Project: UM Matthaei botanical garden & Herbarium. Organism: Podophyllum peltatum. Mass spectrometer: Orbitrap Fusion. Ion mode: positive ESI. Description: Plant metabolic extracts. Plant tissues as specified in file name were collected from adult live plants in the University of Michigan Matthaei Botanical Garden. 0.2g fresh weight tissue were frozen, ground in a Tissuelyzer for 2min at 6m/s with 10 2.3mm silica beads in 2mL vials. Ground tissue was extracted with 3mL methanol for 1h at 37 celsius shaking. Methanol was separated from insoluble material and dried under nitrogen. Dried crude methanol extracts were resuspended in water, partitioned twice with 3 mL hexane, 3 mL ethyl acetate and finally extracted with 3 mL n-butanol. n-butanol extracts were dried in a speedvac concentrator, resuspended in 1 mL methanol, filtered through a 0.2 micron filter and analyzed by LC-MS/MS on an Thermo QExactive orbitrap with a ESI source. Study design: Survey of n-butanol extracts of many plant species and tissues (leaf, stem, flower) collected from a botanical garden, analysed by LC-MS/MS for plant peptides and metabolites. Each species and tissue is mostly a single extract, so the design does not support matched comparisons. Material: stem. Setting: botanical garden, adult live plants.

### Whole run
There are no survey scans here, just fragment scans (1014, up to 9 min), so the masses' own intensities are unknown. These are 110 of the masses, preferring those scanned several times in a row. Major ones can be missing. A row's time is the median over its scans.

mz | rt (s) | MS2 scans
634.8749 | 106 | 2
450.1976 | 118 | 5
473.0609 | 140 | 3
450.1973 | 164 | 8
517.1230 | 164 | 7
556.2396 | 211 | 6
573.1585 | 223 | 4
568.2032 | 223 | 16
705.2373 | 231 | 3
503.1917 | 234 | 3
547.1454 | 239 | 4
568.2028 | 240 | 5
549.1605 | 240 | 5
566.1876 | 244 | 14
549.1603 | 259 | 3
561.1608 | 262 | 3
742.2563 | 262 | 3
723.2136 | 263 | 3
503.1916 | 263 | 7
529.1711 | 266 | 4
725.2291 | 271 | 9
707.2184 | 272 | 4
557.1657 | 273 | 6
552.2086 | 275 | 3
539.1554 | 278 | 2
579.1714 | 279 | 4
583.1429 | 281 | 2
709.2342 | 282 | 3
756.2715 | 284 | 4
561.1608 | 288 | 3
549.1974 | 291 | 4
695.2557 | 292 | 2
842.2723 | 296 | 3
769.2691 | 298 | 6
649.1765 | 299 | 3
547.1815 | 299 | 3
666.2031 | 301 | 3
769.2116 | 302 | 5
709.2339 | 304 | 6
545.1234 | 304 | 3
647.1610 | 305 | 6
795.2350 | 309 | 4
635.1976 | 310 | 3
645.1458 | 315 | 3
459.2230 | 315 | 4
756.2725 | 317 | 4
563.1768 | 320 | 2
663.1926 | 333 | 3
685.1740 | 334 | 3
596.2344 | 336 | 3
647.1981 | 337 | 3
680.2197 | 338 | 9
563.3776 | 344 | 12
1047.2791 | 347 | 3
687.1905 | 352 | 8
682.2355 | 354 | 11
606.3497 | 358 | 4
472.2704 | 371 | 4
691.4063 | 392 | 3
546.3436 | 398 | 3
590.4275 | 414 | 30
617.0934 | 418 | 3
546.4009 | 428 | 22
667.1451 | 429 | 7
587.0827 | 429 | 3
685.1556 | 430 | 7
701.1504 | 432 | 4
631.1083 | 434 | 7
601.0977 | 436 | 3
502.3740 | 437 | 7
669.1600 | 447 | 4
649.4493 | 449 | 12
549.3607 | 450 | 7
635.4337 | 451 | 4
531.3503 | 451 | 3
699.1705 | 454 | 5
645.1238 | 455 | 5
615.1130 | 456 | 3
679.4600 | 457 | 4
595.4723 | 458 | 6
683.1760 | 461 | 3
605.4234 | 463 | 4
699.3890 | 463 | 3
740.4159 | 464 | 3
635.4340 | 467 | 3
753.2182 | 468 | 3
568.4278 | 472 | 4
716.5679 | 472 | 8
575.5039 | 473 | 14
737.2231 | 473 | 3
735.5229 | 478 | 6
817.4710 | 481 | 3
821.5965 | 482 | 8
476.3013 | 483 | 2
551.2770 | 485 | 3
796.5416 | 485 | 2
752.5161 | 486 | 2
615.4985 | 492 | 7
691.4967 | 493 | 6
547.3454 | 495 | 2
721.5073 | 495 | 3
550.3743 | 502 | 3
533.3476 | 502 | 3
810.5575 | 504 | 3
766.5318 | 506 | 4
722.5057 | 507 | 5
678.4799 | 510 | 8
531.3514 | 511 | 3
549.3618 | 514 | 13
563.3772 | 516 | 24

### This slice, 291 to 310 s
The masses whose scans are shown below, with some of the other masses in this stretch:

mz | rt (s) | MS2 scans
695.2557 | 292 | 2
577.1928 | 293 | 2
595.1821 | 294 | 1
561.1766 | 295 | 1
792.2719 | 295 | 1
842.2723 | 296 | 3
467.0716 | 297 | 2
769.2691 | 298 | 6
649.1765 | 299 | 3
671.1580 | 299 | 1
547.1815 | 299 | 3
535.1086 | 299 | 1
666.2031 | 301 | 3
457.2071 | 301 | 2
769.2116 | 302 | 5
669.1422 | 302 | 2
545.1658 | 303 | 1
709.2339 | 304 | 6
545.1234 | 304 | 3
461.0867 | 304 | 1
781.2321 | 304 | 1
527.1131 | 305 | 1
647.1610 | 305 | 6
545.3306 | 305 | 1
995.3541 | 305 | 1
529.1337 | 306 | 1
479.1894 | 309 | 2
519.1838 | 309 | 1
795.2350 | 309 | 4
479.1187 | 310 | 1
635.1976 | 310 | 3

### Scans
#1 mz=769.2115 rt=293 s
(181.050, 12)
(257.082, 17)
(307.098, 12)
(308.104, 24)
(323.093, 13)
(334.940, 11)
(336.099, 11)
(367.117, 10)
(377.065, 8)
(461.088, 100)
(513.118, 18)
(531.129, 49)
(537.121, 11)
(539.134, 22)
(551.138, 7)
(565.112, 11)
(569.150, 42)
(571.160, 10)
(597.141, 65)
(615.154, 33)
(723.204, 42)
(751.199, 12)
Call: Neutral losses: H2O to 751.199, CH2O2 to 723.204. Formula: undetermined. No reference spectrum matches.

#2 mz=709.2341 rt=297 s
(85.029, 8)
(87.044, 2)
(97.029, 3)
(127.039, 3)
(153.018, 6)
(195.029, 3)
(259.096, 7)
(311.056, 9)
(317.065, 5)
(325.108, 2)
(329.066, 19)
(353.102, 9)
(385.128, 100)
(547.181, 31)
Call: Likely formula C33H40O17 ([M+H]+, ion C33H41O17+).
Fragment ions:
- 85.029: C4H5O2+
- 153.018: C7H5O4+
- 259.096: C15H15O4+
- 311.056: C17H11O6+
- 317.065: C16H13O7+
- 329.066: C17H13O7+
- 353.102: C20H17O6+
- 385.128: C21H21O7+
- 547.181: C27H31O12+

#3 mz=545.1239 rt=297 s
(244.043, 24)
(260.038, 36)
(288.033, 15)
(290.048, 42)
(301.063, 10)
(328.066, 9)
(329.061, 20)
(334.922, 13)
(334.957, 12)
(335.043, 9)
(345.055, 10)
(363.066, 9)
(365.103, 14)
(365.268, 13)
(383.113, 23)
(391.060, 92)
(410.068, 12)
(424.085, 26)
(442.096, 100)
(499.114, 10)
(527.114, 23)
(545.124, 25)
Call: Ion formula probably C26H29N2O5S3+.
Candidates for C26H28N2O5S3 [M+H]+, with the chance of each:
- COc1ccc(C2c3sc(=S)[nH]c3SC3C4CC(C5C(=O)N(CCCCCC(=O)O)C(=O)C45)C23)cc1: 0.12
- other: 0.88
Fragment ions:
- 244.043: C13H10NO2S+
- 260.038: C13H10NO3S+
- 288.033: C14H10NO4S+
- 290.048: C14H12NO4S+
- 301.063: C13H19NOS3+•
- 328.066: C14H18NO4S2+
- 329.061: C16H13N2O4S+
- 335.043: C13H19O4S3+
- 363.066: C17H19N2OS3+
- 391.060: C18H19N2O2S3+
- 410.068: C25H16NOS2+
- 424.085: C23H22NOS3+
- 442.096: C23H24NO2S3+
- 527.114: C26H27N2O4S3+ (H2O lost)
- 545.124: precursor

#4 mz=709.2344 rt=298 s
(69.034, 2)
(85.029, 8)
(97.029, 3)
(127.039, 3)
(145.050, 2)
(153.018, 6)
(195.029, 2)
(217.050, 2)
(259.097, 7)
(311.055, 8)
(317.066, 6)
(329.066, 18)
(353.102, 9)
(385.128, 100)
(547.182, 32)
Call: Likely formula C33H40O17 ([M+H]+, ion C33H41O17+).
Fragment ions:
- 85.029: C4H5O2+
- 153.018: C7H5O4+
- 259.097: C15H15O4+
- 311.055: C17H11O6+
- 317.066: C16H13O7+
- 329.066: C17H13O7+
- 353.102: C20H17O6+
- 385.128: C21H21O7+
- 547.182: C27H31O12+

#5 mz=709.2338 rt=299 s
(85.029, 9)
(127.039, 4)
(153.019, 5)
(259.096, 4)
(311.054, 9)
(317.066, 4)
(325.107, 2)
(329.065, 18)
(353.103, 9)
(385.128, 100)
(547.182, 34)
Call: Likely formula C33H40O17 ([M+H]+, ion C33H41O17+).
Fragment ions:
- 85.029: C4H5O2+
- 153.019: C7H5O4+
- 259.096: C15H15O4+
- 311.054: C17H11O6+
- 317.066: C16H13O7+
- 329.065: C17H13O7+
- 353.103: C20H17O6+
- 385.128: C21H21O7+
- 547.182: C27H31O12+

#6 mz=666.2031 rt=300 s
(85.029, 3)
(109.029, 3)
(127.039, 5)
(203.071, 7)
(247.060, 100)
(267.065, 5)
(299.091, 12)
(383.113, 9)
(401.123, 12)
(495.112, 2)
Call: Likely formula C30H32O16 ([M+NH4]+, ion C30H36NO16+). Likely class: Lignan glycosides.
Candidates for C30H32O16 [M+NH4]+, with the chance of each:
- COc1cc(C2c3cc4c(c(OC5OC(COC(=O)CC(=O)O)C(O)C(O)C5O)c3CC3COC(=O)C32)OCO4)cc(OC)c1O (in silico): 0.20
- other: 0.80
Fragment ions:
- 127.039: C6H7O3+
- 203.071: C12H11O3+
- 247.060: C13H11O5+
- 267.065: C16H11O4+
- 299.091: C17H15O5+
- 383.113: C21H19O7+
- 401.123: C21H21O8+

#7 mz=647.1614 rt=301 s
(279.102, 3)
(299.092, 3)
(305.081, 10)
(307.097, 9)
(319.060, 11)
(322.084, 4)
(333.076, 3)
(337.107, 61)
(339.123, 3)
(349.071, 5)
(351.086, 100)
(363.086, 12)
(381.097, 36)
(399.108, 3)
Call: Likely formula C30H30O16 ([M+H]+, ion C30H31O16+).
Candidates for C30H30O16 [M+H]+, with the chance of each:
- COc1cc2c(OC3OC(COC(=O)CC(=O)O)C(O)C(O)C3O)c(CO)c(C(=O)O)c(-c3ccc4c(c3)OCO4)c2cc1OC (in silico): 0.10
- other: 0.90
Fragment ions:
- 305.081: C19H13O4+
- 307.097: C19H15O4+
- 319.060: C19H11O5+
- 337.107: C20H17O5+
- 349.071: C20H13O6+
- 351.086: C20H15O6+
- 363.086: C21H15O6+
- 381.097: C21H17O7+

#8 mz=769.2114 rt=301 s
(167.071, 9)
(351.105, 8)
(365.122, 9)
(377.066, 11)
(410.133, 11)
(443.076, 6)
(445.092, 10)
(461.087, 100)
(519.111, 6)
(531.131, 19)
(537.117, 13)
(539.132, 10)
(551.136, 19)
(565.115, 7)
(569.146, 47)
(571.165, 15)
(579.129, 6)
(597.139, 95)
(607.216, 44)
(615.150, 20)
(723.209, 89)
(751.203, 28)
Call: Neutral losses: H2O to 751.203, CH2O2 to 723.209. Formula: undetermined. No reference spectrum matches.

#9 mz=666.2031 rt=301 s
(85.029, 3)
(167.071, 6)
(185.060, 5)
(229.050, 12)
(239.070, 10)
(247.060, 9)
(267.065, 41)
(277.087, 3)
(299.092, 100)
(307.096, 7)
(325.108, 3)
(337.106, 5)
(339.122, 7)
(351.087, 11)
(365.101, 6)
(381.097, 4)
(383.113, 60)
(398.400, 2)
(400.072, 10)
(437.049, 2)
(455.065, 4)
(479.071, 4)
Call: Likely formula C30H32O16 ([M+NH4]+, ion C30H36NO16+).
Candidates for C30H32O16 [M+NH4]+, with the chance of each:
- COc1cc(C2c3cc4c(cc3C(OC3OC(COC(=O)CC(=O)O)C(O)C(O)C3O)C3COC(=O)C23)OCO4)cc(OC)c1O (in silico): 0.18
- other: 0.82
Fragment ions:
- 167.071: C9H11O3+
- 185.060: C12H9O2+
- 229.050: C13H9O4+
- 239.070: C15H11O3+
- 247.060: C13H11O5+
- 267.065: C16H11O4+
- 299.092: C17H15O5+
- 307.096: C19H15O4+
- 337.106: C20H17O5+
- 339.122: C20H19O5+
- 351.087: C20H15O6+
- 365.101: C21H17O6+
- 381.097: C21H17O7+
- 383.113: C21H19O7+
- 400.072: C12H18NO14+

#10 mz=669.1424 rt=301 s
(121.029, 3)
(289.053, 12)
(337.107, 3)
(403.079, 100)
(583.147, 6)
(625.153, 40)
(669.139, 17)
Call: Appears at about the same time as scan 7, and together they fit one molecule, C30H30O16, as [M+H]+ there and [M+Na]+ here. So this ion is probably C30H30NaO16+.
Fragment ions:
- 289.053: C9H14NaO9+
- 403.079: C21H16NaO7+
- 583.147: C29H27O13+ (CH3NaO3 lost)
- 625.153: C29H30NaO14+ (CO2 lost)
- 669.139: precursor

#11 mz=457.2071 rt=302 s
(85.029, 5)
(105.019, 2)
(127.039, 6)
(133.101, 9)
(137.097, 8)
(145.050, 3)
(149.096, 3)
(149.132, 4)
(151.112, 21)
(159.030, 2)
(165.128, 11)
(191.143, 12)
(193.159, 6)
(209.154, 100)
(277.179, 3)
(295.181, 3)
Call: Ion formula C22H33O10+; adduct and structure open.
Fragment ions:
- 85.029: C4H5O2+
- 127.039: C6H7O3+
- 133.101: C10H13+
- 137.097: C9H13O+
- 149.132: C11H17+
- 151.112: C10H15O+
- 165.128: C11H17O+
- 191.143: C13H19O+
- 193.159: C13H21O+
- 209.154: C13H21O2+

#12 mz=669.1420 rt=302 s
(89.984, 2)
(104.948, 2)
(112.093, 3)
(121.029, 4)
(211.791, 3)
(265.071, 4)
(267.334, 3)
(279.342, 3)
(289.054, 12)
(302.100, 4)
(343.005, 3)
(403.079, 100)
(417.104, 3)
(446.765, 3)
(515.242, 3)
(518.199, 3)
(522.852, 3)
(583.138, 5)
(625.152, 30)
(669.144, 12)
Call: Appears at about the same time as scan 7, and the two masses fit one molecule, C30H30O16, as [M+H]+ there and [M+Na]+ here. The ion is then C30H30NaO16+.
Fragment ions:
- 121.029: C7H5O2+
- 289.054: C9H14NaO9+
- 403.079: C21H16NaO7+
- 625.152: C29H30NaO14+ (CO2 lost)
- 669.144: precursor

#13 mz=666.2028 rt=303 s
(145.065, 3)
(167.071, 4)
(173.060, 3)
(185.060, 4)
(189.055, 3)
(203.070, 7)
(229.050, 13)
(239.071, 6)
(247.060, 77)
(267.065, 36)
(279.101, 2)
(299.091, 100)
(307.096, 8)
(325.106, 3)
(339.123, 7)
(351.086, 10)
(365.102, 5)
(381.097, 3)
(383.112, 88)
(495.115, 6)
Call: Likely formula C30H32O16 ([M+NH4]+, ion C30H36NO16+).
Candidates for C30H32O16 [M+NH4]+, with the chance of each:
- COc1cc(C2c3cc4c(cc3C(OC3OC(COC(=O)CC(=O)O)C(O)C(O)C3O)C3COC(=O)C23)OCO4)cc(OC)c1O (in silico): 0.18
- other: 0.82
Fragment ions:
- 167.071: C9H11O3+
- 203.070: C12H11O3+
- 229.050: C13H9O4+
- 239.071: C15H11O3+
- 247.060: C13H11O5+
- 267.065: C16H11O4+
- 299.091: C17H15O5+
- 307.096: C19H15O4+
- 339.123: C20H19O5+
- 351.086: C20H15O6+
- 365.102: C21H17O6+
- 383.112: C21H19O7+
- 495.115: C22H23O13+

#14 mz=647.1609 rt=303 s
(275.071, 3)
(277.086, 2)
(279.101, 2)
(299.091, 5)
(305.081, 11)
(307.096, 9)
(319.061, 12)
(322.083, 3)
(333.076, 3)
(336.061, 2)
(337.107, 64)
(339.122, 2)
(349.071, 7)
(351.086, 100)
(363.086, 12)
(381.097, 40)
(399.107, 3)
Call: Likely formula C30H30O16 ([M+H]+, ion C30H31O16+).
Candidates for C30H30O16 [M+H]+, with the chance of each:
- COc1cc2c(OC3OC(COC(=O)CC(=O)O)C(O)C(O)C3O)c(CO)c(C(=O)O)c(-c3ccc4c(c3)OCO4)c2cc1OC (in silico): 0.10
- other: 0.90
Fragment ions:
- 299.091: C17H15O5+
- 305.081: C19H13O4+
- 307.096: C19H15O4+
- 319.061: C19H11O5+
- 337.107: C20H17O5+
- 349.071: C20H13O6+
- 351.086: C20H15O6+
- 363.086: C21H15O6+
- 381.097: C21H17O7+

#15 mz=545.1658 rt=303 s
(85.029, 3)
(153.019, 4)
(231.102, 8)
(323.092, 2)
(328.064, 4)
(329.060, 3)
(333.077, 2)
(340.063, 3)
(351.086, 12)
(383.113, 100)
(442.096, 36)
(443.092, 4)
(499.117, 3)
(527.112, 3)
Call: Likely formula C27H28O12 ([M+H]+, ion C27H29O12+).
Fragment ions:
- 153.019: C7H5O4+
- 231.102: C14H15O3+
- 351.086: C20H15O6+
- 383.113: C21H19O7+

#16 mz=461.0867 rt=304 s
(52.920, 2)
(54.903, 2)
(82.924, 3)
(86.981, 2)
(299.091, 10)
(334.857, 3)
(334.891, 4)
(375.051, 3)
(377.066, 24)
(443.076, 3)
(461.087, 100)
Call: [M+H]+ of C25H16O9; best candidate, uncertain: 5-Carboxyfluorescein diacetate, CC(=O)Oc1ccc2c(c1)Oc1cc(OC(C)=O)ccc1C21OC(=O)c2cc(C(=O)O)ccc21.
Candidates for C25H16O9 [M+H]+, with the chance of each:
- 5-Carboxyfluorescein diacetate, CC(=O)Oc1ccc2c(c1)Oc1cc(OC(C)=O)ccc1C21OC(=O)c2cc(C(=O)O)ccc21: 0.56
- 6-Carboxyfluorescein diacetate, CC(=O)Oc1ccc2c(c1)Oc1cc(OC(C)=O)ccc1C21OC(=O)c2ccc(C(=O)O)cc21: 0.05
- other: 0.39
Fragment ions:
- 375.051: C21H11O7+ (C4H6O2 lost)
- 377.066: C21H13O7+ (C4H4O2 lost)
- 443.076: C25H15O8+ (H2O lost)
- 461.087: precursor

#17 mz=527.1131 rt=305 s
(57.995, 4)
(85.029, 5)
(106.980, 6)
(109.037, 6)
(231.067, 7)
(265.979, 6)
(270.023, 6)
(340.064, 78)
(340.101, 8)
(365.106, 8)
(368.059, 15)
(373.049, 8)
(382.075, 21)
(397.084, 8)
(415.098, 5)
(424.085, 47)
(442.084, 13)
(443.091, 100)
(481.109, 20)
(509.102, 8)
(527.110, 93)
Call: Neutral losses: CH2O2 to 481.109. Candidate ion formulas, none certain: C25H23N2O9S+, score 0.15. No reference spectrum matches.

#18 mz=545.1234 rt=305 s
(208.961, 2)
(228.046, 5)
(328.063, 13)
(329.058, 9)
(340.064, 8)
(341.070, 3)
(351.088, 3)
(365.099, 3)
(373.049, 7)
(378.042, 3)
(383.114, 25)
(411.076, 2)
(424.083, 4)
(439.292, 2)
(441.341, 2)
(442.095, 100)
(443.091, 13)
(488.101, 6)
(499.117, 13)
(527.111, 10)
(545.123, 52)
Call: Ion formula probably C24H26NaO13+. A better scan would help confirm this.

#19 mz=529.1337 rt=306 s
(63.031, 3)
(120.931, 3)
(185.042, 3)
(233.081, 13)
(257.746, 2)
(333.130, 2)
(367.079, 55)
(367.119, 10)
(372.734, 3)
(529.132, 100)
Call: Candidate ion formulas, none certain: C24H26NaO12+, score 0.16. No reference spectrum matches.

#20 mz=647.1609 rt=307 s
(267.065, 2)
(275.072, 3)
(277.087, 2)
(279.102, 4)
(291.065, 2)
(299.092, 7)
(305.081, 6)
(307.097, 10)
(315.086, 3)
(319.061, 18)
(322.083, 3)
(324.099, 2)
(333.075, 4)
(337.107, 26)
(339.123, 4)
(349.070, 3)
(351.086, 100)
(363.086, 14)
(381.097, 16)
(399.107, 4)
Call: Likely formula C30H30O16 ([M+H]+, ion C30H31O16+).
Candidates for C30H30O16 [M+H]+, with the chance of each:
- COc1cc2c(OC3OC(COC(=O)CC(=O)O)C(O)C(O)C3O)c(CO)c(C(=O)O)c(-c3ccc4c(c3)OCO4)c2cc1OC (in silico): 0.10
- other: 0.90
Fragment ions:
- 279.102: C18H15O3+
- 299.092: C17H15O5+
- 305.081: C19H13O4+
- 307.097: C19H15O4+
- 319.061: C19H11O5+
- 333.075: C20H13O5+
- 337.107: C20H17O5+
- 339.123: C20H19O5+
- 351.086: C20H15O6+
- 363.086: C21H15O6+
- 381.097: C21H17O7+
- 399.107: C21H19O8+

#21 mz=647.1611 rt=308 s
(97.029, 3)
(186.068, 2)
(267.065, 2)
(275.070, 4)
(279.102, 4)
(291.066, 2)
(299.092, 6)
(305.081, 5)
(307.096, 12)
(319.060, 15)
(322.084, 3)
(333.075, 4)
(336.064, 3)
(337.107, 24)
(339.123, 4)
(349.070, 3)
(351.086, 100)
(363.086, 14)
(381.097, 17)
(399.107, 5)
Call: Likely formula C30H30O16 ([M+H]+, ion C30H31O16+).
Candidates for C30H30O16 [M+H]+, with the chance of each:
- COc1cc2c(OC3OC(COC(=O)CC(=O)O)C(O)C(O)C3O)c(CO)c(C(=O)O)c(-c3ccc4c(c3)OCO4)c2cc1OC (in silico): 0.10
- other: 0.90
Fragment ions:
- 299.092: C17H15O5+
- 305.081: C19H13O4+
- 307.096: C19H15O4+
- 319.060: C19H11O5+
- 337.107: C20H17O5+
- 351.086: C20H15O6+
- 363.086: C21H15O6+
- 381.097: C21H17O7+
- 399.107: C21H19O8+

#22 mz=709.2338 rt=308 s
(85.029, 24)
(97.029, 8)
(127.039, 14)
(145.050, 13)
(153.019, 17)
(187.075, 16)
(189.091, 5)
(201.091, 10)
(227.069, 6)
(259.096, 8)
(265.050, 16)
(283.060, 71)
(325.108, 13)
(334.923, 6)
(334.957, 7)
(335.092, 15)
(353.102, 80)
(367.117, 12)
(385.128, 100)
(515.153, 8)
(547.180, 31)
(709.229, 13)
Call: Likely formula C33H40O17 ([M+H]+, ion C33H41O17+).
Fragment ions:
- 85.029: C4H5O2+
- 97.029: C5H5O2+
- 127.039: C6H7O3+
- 145.050: C6H9O4+
- 153.019: C7H5O4+
- 187.075: C12H11O2+
- 189.091: C12H13O2+
- 201.091: C13H13O2+
- 227.069: C14H11O3+
- 259.096: C15H15O4+
- 265.050: C16H9O4+
- 283.060: C16H11O5+
- 325.108: C19H17O5+
- 335.092: C20H15O5+
- 353.102: C20H17O6+
- 367.117: C21H19O6+
- 385.128: C21H21O7+
- 515.153: C26H27O11+
- 547.180: C27H31O12+
- 709.229: precursor

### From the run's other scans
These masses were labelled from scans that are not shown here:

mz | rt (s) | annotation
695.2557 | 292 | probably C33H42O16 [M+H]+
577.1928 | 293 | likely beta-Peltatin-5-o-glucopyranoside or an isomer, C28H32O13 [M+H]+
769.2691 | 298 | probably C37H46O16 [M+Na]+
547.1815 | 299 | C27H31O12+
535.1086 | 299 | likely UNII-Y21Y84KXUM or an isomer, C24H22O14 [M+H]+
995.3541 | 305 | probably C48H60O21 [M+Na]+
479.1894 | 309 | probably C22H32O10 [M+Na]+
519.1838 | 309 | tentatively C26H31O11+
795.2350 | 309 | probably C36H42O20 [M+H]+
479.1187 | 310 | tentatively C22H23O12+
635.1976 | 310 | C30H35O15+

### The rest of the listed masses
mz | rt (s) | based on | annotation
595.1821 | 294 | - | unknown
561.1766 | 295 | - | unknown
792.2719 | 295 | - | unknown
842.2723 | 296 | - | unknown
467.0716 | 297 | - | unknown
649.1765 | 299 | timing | probably [M+H]+ of the molecule that gives 666.2031 (C30H32O16)
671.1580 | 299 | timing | probably [M+Na]+ of the molecule that gives 666.2031 (C30H32O16)
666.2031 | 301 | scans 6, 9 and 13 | probably C30H32O16 [M+NH4]+
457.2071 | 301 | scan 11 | C22H33O10+
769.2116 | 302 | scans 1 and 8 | unknown
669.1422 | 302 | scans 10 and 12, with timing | probably [M+Na]+ of the molecule that gives 647.1610 (C30H30O16)
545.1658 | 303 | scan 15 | probably C27H28O12 [M+H]+
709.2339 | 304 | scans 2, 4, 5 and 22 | probably C33H40O17 [M+H]+
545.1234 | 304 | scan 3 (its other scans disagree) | tentatively C26H29N2O5S3+
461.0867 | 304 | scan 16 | tentatively 5-Carboxyfluorescein diacetate, C25H16O9 [M+H]+
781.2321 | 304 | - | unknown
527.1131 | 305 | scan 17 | unknown
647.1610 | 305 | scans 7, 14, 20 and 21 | probably C30H30O16 [M+H]+
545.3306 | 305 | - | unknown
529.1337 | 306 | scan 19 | unknown

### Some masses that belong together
- At 301 s, 3 masses probably come from one molecule, C30H32O16: 666.2031 [M+NH4]+, 649.1765 [M+H]+ and 671.1580 [M+Na]+.
- At 305 s, 2 masses probably come from one molecule, C30H30O16: 647.1610 [M+H]+ and 669.1422 [M+Na]+.